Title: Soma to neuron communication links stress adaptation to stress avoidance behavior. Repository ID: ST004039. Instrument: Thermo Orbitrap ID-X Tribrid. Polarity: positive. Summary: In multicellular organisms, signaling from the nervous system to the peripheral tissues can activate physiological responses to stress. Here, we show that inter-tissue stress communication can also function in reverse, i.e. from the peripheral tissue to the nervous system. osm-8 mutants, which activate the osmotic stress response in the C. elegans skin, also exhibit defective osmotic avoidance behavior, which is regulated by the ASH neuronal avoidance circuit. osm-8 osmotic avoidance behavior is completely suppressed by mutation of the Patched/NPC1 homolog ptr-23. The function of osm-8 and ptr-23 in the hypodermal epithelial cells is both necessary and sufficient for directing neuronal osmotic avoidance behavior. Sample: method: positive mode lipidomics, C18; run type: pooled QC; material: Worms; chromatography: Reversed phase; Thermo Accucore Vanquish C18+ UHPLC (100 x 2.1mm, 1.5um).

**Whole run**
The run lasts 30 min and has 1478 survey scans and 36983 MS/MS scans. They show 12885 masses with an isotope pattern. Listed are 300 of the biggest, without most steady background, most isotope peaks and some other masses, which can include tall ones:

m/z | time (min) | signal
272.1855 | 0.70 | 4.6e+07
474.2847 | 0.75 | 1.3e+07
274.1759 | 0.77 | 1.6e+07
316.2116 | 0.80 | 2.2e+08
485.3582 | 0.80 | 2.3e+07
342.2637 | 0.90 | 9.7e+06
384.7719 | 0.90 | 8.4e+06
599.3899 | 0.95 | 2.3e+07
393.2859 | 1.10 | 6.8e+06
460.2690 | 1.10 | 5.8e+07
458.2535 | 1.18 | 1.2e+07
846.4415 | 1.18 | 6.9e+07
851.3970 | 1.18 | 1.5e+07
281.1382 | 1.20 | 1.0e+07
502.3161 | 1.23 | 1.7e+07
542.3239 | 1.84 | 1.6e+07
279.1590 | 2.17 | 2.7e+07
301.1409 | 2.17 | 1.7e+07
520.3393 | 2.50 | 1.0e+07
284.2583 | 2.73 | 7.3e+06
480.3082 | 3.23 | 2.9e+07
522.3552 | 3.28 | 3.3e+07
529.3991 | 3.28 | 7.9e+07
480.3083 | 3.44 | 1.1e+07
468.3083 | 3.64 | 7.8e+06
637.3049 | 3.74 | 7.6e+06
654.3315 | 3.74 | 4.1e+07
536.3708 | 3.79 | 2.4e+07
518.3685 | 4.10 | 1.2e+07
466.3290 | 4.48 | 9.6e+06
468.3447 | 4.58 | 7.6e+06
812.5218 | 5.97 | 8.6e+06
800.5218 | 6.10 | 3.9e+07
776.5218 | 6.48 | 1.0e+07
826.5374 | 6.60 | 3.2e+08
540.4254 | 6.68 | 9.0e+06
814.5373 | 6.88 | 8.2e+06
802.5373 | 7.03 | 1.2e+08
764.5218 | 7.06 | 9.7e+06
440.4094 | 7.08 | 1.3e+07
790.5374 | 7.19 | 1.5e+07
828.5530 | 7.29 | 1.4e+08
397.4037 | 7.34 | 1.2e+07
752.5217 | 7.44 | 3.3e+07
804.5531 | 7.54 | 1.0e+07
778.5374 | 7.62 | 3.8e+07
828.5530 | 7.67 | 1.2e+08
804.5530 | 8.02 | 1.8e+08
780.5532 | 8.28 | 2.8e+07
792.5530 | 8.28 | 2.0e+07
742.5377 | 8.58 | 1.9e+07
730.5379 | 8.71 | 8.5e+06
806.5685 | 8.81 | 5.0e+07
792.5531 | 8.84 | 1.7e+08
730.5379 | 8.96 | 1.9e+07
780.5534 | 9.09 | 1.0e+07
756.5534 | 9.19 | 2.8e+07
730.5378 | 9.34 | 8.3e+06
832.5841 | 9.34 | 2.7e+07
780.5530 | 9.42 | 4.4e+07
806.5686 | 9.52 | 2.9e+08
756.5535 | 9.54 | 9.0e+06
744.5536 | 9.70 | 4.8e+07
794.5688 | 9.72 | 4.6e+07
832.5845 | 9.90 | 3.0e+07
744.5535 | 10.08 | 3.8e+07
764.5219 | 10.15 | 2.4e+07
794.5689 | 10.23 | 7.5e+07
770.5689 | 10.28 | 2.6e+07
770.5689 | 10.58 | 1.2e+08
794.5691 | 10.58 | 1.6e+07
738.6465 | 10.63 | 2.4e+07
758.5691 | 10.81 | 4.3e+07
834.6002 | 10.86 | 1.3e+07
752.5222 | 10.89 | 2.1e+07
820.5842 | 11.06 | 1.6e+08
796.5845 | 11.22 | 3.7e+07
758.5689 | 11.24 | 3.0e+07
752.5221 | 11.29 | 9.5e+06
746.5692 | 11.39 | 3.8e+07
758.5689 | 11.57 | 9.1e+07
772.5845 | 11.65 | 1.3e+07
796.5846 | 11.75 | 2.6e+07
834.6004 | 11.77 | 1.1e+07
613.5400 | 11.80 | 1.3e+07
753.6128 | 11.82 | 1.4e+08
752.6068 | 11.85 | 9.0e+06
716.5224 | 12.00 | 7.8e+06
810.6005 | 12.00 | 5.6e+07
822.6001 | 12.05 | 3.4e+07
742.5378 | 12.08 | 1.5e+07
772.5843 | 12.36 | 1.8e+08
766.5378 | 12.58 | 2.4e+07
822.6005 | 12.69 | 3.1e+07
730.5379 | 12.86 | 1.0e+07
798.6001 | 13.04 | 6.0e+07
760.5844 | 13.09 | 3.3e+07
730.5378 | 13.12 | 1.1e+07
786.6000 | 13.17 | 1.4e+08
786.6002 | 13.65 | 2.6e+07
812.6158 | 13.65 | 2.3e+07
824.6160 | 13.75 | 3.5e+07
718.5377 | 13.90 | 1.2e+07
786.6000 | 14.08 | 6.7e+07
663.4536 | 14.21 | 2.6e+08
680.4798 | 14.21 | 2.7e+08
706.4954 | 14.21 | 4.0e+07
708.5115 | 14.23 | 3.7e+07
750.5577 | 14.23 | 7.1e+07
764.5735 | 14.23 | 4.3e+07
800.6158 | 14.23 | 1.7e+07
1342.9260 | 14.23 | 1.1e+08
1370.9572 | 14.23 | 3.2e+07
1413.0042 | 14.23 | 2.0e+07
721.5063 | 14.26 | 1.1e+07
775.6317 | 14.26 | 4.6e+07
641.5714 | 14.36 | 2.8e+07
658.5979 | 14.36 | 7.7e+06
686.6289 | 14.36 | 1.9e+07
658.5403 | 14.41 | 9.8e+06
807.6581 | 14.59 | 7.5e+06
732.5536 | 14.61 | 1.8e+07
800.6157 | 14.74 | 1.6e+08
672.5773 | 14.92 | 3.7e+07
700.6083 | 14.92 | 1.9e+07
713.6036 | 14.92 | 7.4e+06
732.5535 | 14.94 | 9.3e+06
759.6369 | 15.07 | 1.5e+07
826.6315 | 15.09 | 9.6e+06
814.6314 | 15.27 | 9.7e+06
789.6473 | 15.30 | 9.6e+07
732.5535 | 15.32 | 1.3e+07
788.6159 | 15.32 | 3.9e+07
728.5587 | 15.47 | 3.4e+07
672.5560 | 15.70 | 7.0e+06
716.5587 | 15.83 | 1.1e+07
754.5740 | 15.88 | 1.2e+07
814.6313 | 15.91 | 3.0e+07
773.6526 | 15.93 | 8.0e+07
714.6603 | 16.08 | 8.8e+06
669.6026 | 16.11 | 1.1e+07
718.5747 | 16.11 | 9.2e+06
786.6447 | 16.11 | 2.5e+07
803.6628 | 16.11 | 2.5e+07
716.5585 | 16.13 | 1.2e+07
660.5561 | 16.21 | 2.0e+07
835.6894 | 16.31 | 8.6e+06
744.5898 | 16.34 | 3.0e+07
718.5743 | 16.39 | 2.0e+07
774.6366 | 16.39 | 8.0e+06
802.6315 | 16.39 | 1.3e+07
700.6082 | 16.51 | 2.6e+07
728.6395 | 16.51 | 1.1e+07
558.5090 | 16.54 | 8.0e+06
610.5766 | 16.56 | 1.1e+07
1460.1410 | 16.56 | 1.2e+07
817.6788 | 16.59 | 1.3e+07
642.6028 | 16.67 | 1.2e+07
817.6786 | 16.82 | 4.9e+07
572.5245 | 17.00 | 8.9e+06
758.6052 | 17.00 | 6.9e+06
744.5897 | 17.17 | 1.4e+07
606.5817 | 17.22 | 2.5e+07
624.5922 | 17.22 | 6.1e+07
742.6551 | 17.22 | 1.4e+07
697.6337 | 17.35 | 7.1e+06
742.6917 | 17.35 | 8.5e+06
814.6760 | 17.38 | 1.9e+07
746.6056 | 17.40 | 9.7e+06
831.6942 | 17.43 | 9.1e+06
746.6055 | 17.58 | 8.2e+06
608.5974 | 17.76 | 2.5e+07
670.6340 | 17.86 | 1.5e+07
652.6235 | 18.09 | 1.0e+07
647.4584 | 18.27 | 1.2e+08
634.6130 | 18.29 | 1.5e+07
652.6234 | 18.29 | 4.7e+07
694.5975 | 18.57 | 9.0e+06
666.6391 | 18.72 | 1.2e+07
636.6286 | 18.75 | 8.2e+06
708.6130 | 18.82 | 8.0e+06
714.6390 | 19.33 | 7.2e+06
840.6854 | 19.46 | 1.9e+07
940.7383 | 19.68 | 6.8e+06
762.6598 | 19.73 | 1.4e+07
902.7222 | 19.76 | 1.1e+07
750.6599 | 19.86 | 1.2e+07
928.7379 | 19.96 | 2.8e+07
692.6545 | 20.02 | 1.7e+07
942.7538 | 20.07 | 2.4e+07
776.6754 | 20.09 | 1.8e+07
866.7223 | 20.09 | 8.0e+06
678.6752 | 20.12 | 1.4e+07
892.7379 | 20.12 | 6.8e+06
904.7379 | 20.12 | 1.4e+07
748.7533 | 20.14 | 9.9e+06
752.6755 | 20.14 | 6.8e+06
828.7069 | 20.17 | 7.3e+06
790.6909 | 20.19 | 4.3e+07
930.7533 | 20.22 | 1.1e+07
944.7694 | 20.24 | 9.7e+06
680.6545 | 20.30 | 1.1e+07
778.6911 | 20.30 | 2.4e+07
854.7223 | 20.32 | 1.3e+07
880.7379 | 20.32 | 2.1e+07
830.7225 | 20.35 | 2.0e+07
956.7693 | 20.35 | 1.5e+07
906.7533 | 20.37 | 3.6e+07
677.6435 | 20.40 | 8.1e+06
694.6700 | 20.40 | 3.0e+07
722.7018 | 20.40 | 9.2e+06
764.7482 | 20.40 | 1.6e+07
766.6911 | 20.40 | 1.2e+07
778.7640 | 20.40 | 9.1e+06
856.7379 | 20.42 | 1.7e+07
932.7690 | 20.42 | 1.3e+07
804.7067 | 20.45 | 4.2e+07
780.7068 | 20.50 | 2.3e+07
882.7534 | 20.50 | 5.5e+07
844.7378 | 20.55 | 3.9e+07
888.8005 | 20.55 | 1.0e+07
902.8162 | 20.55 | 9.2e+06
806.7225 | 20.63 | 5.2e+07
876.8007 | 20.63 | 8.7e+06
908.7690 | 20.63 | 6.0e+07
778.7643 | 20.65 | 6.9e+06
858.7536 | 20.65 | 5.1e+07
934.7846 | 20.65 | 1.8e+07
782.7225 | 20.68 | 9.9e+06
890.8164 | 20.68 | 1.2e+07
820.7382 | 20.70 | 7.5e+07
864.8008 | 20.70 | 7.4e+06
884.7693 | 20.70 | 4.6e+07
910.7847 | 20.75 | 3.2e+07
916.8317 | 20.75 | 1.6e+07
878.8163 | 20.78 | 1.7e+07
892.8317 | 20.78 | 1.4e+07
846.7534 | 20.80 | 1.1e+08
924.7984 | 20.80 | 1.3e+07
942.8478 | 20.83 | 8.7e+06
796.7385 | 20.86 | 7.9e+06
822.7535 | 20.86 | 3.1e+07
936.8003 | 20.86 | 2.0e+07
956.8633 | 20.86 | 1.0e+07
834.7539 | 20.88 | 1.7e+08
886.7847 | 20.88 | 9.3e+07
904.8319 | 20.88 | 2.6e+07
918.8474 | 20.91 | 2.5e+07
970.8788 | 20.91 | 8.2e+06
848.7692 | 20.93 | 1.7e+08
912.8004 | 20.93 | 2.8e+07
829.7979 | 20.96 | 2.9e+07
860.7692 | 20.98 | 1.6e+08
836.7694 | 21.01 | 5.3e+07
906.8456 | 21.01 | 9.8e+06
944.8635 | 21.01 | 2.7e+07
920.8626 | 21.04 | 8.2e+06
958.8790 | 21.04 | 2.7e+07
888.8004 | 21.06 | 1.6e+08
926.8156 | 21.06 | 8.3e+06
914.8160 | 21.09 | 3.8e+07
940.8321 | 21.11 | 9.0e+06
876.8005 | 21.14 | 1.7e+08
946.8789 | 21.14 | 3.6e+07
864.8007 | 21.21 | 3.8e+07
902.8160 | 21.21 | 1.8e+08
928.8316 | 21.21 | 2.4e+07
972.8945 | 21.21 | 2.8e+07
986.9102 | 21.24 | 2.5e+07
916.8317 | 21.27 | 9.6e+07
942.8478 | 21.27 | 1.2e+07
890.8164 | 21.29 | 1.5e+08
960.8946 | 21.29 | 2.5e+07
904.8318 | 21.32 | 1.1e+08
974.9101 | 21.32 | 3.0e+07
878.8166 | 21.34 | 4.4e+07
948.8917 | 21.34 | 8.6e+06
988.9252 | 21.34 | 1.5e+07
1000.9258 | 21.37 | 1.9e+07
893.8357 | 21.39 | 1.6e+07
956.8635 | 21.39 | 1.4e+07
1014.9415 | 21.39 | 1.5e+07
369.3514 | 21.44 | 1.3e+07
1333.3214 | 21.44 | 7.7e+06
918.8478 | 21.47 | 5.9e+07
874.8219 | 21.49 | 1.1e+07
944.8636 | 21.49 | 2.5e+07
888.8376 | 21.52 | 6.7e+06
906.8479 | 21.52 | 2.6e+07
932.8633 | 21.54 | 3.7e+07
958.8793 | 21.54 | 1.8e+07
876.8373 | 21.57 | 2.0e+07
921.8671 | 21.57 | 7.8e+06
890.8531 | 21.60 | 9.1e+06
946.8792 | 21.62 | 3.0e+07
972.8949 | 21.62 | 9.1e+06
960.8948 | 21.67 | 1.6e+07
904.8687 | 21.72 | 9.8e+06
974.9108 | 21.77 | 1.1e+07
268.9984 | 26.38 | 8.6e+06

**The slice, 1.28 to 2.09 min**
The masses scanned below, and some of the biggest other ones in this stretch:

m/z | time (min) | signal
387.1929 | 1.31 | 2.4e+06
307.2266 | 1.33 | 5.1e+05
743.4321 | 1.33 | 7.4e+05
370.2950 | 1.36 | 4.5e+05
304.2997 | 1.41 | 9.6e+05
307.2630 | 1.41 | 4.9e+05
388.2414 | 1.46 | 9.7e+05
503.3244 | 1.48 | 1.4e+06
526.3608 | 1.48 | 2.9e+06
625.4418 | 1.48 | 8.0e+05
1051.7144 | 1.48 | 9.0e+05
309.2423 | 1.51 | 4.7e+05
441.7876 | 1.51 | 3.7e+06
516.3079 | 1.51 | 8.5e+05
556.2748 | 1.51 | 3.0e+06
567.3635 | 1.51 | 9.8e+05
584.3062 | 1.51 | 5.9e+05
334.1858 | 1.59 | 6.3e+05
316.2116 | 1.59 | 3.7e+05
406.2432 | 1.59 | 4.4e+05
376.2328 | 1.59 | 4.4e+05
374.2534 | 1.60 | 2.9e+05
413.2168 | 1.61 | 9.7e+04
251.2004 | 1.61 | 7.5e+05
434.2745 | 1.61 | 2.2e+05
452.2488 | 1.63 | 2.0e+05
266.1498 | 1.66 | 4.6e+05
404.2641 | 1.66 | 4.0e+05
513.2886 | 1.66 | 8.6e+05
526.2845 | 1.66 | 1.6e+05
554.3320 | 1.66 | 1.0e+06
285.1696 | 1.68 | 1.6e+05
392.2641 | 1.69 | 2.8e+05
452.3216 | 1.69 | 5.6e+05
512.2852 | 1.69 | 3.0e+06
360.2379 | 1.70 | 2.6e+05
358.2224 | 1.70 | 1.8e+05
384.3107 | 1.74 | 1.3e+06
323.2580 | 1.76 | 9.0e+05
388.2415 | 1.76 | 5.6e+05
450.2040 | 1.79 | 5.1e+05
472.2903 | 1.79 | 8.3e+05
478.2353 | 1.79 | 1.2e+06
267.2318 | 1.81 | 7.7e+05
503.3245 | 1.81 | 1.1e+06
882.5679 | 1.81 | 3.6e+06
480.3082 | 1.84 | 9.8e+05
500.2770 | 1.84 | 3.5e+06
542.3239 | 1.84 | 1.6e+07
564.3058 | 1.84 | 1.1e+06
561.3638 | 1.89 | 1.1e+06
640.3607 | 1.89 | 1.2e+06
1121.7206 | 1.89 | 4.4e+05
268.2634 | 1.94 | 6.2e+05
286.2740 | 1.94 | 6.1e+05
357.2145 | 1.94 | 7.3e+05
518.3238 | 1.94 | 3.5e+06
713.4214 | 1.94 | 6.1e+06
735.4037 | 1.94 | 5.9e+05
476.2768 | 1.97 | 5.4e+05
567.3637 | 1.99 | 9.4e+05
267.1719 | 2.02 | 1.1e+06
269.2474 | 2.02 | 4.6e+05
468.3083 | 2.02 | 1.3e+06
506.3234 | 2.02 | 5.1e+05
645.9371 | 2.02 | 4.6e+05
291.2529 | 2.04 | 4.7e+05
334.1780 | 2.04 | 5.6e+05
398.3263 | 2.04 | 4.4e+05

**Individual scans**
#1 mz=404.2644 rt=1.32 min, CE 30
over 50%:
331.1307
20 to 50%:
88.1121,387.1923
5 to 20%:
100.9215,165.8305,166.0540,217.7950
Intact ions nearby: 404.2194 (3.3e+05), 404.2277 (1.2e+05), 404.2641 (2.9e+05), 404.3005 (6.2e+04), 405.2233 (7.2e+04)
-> Ion formula probably C20H38NO7+. A better scan would help confirm this. Much of the strong signal is not assigned to this ion. The spectrum may be mixed.

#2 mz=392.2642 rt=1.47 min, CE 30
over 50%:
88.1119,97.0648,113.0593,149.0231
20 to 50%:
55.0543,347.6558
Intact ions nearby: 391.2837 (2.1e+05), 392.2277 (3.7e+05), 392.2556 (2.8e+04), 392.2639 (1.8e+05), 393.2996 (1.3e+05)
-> Ion formula probably C19H38NO7+. This ion alone may not settle the call. Estimated probability 0.80. The spectrum may be mixed.
Peak formulas, by exact mass:
  55.0543: C4H7+
  88.1119: C5H14N+
  97.0648: C6H9O+
  113.0593: C6H9O2+
  149.0231: C8H5O3+

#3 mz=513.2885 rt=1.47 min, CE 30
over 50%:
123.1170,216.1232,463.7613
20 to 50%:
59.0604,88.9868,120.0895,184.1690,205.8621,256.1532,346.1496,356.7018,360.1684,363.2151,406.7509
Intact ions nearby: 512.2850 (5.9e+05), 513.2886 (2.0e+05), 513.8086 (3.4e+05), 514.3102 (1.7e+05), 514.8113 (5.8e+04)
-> Ion formula probably C26H42NO9+. The selected precursor is its M+1 isotope peak. Estimated probability 0.80. The spectrum may be mixed.

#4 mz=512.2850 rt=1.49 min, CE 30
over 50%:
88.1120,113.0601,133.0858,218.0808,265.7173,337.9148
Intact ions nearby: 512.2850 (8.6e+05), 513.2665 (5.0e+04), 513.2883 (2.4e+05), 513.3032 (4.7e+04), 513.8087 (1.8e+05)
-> Ion formula probably C26H42NO9+. A better scan would help confirm this. Estimated probability 0.80.
Peak formulas, by exact mass:
  113.0601: C6H9O2+
  133.0858: C6H13O3+
  218.0808: C12H12NO3+

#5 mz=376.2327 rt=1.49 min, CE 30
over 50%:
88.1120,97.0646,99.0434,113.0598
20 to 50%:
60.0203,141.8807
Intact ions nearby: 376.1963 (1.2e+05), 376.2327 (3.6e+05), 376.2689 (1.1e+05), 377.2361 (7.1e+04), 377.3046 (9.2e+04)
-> Ion formula probably C18H34NO7+. Estimated probability 0.67.
Peak formulas, by exact mass:
  88.1120: C5H14N+
  97.0646: C6H9O+
  99.0434: C5H7O2+
  113.0598: C6H9O2+

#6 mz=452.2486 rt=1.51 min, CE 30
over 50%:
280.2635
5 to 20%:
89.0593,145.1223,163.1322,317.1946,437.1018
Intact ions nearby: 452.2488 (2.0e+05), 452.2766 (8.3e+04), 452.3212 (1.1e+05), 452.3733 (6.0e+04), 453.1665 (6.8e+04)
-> Formula candidates: C20H38NO10+, score 0.91. Under C20H38NO10+: peaks explained: 317.1946 C16H29O6+, 163.1322 C8H19O3+, 145.1223 C8H17O2+, 89.0593 C4H9O2+. The spectrum may be mixed.

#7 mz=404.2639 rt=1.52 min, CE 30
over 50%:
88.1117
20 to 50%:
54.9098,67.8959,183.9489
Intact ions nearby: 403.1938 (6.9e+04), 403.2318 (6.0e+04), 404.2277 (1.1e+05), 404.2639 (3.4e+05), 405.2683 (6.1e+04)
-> Ion formula probably C20H38NO7+. A better scan would help confirm this. Much of the strong signal is not assigned to this ion.

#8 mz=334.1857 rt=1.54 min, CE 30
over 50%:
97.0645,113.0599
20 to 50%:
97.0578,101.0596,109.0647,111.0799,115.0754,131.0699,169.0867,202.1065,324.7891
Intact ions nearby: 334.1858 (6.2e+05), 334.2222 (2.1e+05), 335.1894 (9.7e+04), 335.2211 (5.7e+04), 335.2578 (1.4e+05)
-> The ion is C15H28NO7+. Estimated probability 0.97.
Peak formulas, by exact mass:
  97.0645: C6H9O+
  101.0596: C5H9O2+
  109.0647: C7H9O+
  111.0799: C7H11O+
  113.0599: C6H9O2+
  115.0754: C6H11O2+
  131.0699: C6H11O3+
  202.1065: C9H16NO4+

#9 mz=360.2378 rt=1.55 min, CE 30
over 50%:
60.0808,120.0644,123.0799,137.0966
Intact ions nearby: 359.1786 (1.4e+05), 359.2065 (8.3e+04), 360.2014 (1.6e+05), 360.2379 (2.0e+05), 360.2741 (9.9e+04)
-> The ion is C18H34NO6+. Estimated probability 0.95.
Peak formulas, by exact mass:
  60.0808: C3H10N+
  120.0644: C4H10NO3+
  123.0799: C8H11O+
  137.0966: C9H13O+

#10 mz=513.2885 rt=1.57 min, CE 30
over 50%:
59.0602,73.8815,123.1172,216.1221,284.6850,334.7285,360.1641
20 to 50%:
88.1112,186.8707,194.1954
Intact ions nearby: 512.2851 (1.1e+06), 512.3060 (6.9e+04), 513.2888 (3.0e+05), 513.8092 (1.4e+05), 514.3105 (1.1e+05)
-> Ion formula probably C26H42NO9+. The selected precursor is its M+1 isotope peak.

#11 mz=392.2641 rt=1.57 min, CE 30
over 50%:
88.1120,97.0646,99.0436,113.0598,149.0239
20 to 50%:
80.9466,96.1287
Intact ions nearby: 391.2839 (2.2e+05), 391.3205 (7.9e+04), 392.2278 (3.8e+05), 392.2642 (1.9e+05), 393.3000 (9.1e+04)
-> Ion formula probably C19H38NO7+. This ion alone may not settle the call. Estimated probability 0.65. The spectrum may be mixed.
Peak formulas, by exact mass:
  88.1120: C5H14N+
  97.0646: C6H9O+
  99.0436: C5H7O2+
  113.0598: C6H9O2+
  149.0239: C8H5O3+

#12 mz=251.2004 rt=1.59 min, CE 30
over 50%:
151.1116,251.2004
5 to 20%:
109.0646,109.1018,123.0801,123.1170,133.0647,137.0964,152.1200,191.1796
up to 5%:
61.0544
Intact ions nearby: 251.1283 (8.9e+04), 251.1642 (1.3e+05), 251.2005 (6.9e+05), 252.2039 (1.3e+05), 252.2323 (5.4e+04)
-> The ion is C16H27O2+. Estimated probability 0.99.
Peak formulas, by exact mass:
  109.0646: C7H9O+
  109.1018: C8H13+
  123.0801: C8H11O+
  123.1170: C9H15+
  133.0647: C9H9O+
  137.0964: C9H13O+
  151.1116: C10H15O+
  191.1796: C14H23+ (C2H4O2 lost)
  251.2004: precursor

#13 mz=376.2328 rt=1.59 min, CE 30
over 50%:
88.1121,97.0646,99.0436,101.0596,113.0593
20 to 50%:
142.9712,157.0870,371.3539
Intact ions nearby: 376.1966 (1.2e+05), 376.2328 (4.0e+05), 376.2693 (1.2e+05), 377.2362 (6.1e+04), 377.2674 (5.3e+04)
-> Ion formula probably C18H34NO7+. A better scan would help confirm this. Estimated probability 0.88.
Peak formulas, by exact mass:
  88.1121: C5H14N+
  97.0646: C6H9O+
  99.0436: C5H7O2+
  101.0596: C5H9O2+
  113.0593: C6H9O2+

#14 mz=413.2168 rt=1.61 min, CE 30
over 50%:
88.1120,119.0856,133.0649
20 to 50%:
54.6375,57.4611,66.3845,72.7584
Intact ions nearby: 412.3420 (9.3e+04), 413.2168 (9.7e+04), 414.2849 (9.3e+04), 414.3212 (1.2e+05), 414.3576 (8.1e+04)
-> Ion formula probably C21H33O8+. This ion alone may not settle the call. Much of the strong signal is not assigned to this ion. The spectrum may be mixed.

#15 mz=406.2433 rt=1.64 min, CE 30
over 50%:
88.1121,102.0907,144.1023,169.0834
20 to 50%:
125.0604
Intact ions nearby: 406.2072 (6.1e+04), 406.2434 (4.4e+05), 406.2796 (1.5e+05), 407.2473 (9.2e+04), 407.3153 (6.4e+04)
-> Ion formula probably C19H36NO8+. Estimated probability 0.85.
Peak formulas, by exact mass:
  88.1121: C5H14N+
  102.0907: C5H12NO+
  125.0604: C7H9O2+
  144.1023: C7H14NO2+

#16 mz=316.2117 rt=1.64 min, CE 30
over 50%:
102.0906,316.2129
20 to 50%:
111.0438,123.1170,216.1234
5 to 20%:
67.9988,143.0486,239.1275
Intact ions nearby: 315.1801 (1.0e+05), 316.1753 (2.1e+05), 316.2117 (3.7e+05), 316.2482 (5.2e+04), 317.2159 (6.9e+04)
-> Tentatively COC(=O)CCC(=O)OCCN1C(C)(C)CC(O)CC1(C)C (C16H29NO5, [M+H]+). Estimated probability 0.53.
Peak formulas, by exact mass:
  102.0906: C5H12NO+
  111.0438: C6H7O2+
  123.1170: C9H15+
  143.0486: C10H7O+
  216.1234: C10H18NO4+
  239.1275: C13H19O4+
  316.2129: precursor
Chance of each structure for C16H29NO5 [M+H]+:
  COC(=O)CCC(=O)OCCN1C(C)(C)CC(O)CC1(C)C, p=0.53
  none of these, p=0.47

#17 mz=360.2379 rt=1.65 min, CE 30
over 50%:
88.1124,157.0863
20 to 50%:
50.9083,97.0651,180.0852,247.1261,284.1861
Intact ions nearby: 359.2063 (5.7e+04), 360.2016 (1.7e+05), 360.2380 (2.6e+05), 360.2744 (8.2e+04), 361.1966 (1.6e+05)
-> Ion formula probably C18H34NO6+. A better scan would help confirm this. Estimated probability 0.88. The spectrum may be mixed.
Peak formulas, by exact mass:
  88.1124: C5H14N+
  97.0651: C6H9O+
  157.0863: C8H13O3+

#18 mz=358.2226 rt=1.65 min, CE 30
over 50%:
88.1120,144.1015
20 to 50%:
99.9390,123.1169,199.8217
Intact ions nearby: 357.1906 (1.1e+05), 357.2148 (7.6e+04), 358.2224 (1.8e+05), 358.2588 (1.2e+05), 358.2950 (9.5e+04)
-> Ion formula probably C18H32NO6+. A better scan would help confirm this. Estimated probability 0.83. The spectrum may be mixed.
Peak formulas, by exact mass:
  88.1120: C5H14N+
  123.1169: C9H15+
  144.1015: C7H14NO2+

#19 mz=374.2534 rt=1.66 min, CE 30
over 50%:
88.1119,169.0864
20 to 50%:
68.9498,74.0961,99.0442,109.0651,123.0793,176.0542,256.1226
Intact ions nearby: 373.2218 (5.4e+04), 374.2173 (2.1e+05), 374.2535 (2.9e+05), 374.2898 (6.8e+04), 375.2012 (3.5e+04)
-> Ion formula probably C19H36NO6+. A better scan would help confirm this. Estimated probability 0.69. The spectrum may be mixed.
Peak formulas, by exact mass:
  74.0961: C4H12N+
  88.1119: C5H14N+
  99.0442: C5H7O2+
  109.0651: C7H9O+
  123.0793: C8H11O+
  169.0864: C9H13O3+
  176.0542: C6H10NO5+

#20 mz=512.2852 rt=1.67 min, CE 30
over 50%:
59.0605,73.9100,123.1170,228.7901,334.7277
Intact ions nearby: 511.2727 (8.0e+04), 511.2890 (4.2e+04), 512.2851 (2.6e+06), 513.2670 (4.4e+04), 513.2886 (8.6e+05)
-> Ion formula probably C26H42NO9+. A better scan would help confirm this. Much of the strong signal is not assigned to this ion.

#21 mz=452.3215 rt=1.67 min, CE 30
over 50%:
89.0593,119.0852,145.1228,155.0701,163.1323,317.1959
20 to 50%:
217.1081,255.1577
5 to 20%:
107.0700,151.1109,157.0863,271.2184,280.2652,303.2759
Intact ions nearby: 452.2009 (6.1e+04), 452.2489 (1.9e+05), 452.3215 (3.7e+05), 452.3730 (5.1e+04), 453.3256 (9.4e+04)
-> Tentatively Bis[2-(2-butoxyethoxy)ethyl] hexandioate, CCCCOCCOCCOC(=O)CCCCC(=O)OCCOCCOCCCC (C22H42O8, [M+NH4]+). Estimated probability 0.66. The spectrum may be mixed.
Peak formulas, by exact mass:
  89.0593: C4H9O2+
  107.0700: C4H11O3+
  119.0852: C9H11+
  145.1228: C8H17O2+
  151.1109: C10H15O+
  155.0701: C8H11O3+
  157.0863: C8H13O3+
  163.1323: C8H19O3+
Chance of each structure for C22H42O8 [M+NH4]+:
  Bis[2-(2-butoxyethoxy)ethyl] hexandioate, CCCCOCCOCCOC(=O)CCCCC(=O)OCCOCCOCCCC, p=0.66
  bis[2-(2-butoxyethoxy)ethyl] 2-propylpropanedioate, CCCCOCCOCCOC(=O)C(CCC)C(=O)OCCOCCOCCCC, p=0.03
  none of these, p=0.31

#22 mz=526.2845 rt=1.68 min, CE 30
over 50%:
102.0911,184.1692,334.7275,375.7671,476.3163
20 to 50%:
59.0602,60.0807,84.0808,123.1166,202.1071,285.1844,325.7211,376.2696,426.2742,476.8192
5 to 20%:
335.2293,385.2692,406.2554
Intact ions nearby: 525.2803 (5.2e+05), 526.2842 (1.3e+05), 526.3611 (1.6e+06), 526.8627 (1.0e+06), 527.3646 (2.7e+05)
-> Small ions: 123.1166 C9H15+, 102.0911 C5H12NO+, 84.0808 C5H10N+, 60.0807 C3H10N+, 59.0602 C2H7N2+. Possible markers: 84.0808 (lysine or pipecolate immonium). The spectrum may be mixed.

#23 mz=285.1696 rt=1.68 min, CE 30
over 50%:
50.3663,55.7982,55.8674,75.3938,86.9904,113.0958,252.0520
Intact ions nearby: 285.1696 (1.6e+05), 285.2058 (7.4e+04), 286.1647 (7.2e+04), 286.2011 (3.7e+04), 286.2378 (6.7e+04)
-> The ion is C15H25O5+. A better scan would help confirm this. Much of the strong signal is not assigned to this ion.

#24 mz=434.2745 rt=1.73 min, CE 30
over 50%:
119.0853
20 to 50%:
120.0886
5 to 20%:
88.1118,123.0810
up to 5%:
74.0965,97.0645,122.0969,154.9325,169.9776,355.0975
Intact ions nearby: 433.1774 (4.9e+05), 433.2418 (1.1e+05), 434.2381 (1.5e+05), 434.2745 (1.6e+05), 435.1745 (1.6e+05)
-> Small ions: 119.0853 C9H11+, 88.1118 C5H14N+. The spectrum may be mixed.

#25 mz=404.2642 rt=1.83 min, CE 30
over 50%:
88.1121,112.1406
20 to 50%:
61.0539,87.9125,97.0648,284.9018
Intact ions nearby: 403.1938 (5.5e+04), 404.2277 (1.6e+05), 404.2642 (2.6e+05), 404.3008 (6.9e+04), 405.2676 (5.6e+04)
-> Ion formula probably C20H38NO7+. A better scan would help confirm this. Much of the strong signal is not assigned to this ion. The spectrum may be mixed.

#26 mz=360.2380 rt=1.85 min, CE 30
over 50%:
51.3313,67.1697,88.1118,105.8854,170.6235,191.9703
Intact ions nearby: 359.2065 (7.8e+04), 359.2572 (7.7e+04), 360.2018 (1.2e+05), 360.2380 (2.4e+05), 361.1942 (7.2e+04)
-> Ion formula probably C18H34NO6+. A better scan would help confirm this. Much of the strong signal is not assigned to this ion. The spectrum may be mixed.

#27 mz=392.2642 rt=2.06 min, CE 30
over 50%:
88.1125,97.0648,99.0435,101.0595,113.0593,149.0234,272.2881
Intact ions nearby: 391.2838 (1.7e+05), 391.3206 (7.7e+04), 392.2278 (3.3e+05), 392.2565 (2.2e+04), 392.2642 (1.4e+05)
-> Ion formula probably C19H38NO7+. Estimated probability 0.51. The spectrum may be mixed.
Peak formulas, by exact mass:
  88.1125: C5H14N+
  97.0648: C6H9O+
  99.0435: C5H7O2+
  101.0595: C5H9O2+
  113.0593: C6H9O2+
  149.0234: C8H5O3+

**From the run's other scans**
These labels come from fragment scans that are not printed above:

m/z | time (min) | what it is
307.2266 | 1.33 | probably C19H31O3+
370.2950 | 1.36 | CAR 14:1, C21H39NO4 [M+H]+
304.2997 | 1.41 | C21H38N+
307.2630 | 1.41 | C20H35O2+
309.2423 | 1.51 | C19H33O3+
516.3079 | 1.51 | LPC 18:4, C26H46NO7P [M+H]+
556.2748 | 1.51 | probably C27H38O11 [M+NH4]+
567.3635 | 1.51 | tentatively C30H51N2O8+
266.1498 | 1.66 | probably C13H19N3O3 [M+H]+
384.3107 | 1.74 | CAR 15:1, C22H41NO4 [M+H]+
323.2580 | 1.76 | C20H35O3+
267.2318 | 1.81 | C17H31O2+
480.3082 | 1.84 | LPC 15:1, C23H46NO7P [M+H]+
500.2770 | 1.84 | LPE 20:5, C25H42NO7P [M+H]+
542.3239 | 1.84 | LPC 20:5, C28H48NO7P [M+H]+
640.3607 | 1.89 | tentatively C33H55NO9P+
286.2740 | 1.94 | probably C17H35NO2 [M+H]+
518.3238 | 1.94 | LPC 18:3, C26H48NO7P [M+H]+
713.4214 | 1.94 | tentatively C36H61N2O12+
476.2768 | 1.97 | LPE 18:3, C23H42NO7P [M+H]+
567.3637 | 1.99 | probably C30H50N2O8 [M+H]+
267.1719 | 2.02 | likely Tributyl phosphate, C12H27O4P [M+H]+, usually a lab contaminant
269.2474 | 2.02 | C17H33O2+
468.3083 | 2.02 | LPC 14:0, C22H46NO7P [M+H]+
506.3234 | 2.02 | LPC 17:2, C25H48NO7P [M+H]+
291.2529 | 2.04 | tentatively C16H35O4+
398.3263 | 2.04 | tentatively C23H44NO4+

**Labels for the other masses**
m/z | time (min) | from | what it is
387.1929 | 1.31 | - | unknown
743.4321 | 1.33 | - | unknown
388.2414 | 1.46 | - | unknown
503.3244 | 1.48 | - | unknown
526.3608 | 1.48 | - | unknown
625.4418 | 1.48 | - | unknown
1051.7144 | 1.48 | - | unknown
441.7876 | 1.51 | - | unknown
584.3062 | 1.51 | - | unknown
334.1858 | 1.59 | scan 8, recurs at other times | C15H28NO7+ (perhaps background, or a peak's tail)
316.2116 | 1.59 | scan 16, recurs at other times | tentatively COC(=O)CCC(=O)OCCN1C(C)(C)CC(O)CC1(C)C, C16H29NO5 [M+H]+, usually a lab contaminant (perhaps background, or a peak's tail)
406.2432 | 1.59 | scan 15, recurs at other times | tentatively C19H36NO8+ (perhaps background, or a peak's tail)
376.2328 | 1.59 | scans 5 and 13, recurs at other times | tentatively C18H34NO7+ (perhaps background, or a peak's tail)
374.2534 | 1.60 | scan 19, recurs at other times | tentatively C19H36NO6+ (the spectrum may be mixed) (perhaps background, or a peak's tail)
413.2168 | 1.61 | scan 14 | tentatively C21H33O8+ (the spectrum may be mixed)
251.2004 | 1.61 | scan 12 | C16H27O2+
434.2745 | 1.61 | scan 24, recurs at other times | unknown (perhaps background, or a peak's tail)
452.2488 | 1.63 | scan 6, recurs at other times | unknown (perhaps background, or a peak's tail)
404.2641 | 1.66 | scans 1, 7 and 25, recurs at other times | tentatively C20H38NO7+ (the spectrum may be mixed) (perhaps background, or a peak's tail)
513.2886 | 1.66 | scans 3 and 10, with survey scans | probably an isotope peak of 512.2852
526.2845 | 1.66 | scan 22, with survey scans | probably an isotope peak of 525.2803
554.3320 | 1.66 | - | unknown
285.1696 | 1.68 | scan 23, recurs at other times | probably C15H25O5+ (the spectrum may be mixed) (perhaps background, or a peak's tail)
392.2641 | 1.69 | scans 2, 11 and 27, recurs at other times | tentatively C19H38NO7+ (the spectrum may be mixed) (perhaps background, or a peak's tail)
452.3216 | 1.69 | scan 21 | tentatively Bis[2-(2-butoxyethoxy)ethyl] hexandioate, C22H42O8 [M+NH4]+ (the spectrum may be mixed), usually a lab contaminant
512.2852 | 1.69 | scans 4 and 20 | tentatively C26H42NO9+
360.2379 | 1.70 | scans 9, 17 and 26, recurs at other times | C18H34NO6+ (perhaps background, or a peak's tail)
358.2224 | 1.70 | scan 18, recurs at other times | tentatively C18H32NO6+ (the spectrum may be mixed) (perhaps background, or a peak's tail)
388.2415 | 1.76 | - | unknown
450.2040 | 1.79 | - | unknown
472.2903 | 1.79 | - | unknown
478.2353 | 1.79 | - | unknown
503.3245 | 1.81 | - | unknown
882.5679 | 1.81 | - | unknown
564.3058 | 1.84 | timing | probably [M+Na]+ of the molecule that gives 542.3239 (LPC 20:5)
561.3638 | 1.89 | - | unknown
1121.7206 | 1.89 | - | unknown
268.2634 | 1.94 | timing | probably [M+H-H2O]+ of the molecule that gives 286.2740 (C17H35NO2)
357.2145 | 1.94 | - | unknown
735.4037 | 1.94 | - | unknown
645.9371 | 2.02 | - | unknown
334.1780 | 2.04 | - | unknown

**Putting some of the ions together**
- At 1.84 min, 2 masses probably come from one molecule, LPC 20:5 (C28H48NO7P): 542.3239 [M+H]+ and 564.3058 [M+Na]+.
- At 1.94 min, 2 masses probably come from one molecule, C17H35NO2: 286.2740 [M+H]+ and 268.2634 [M+H-H2O]+.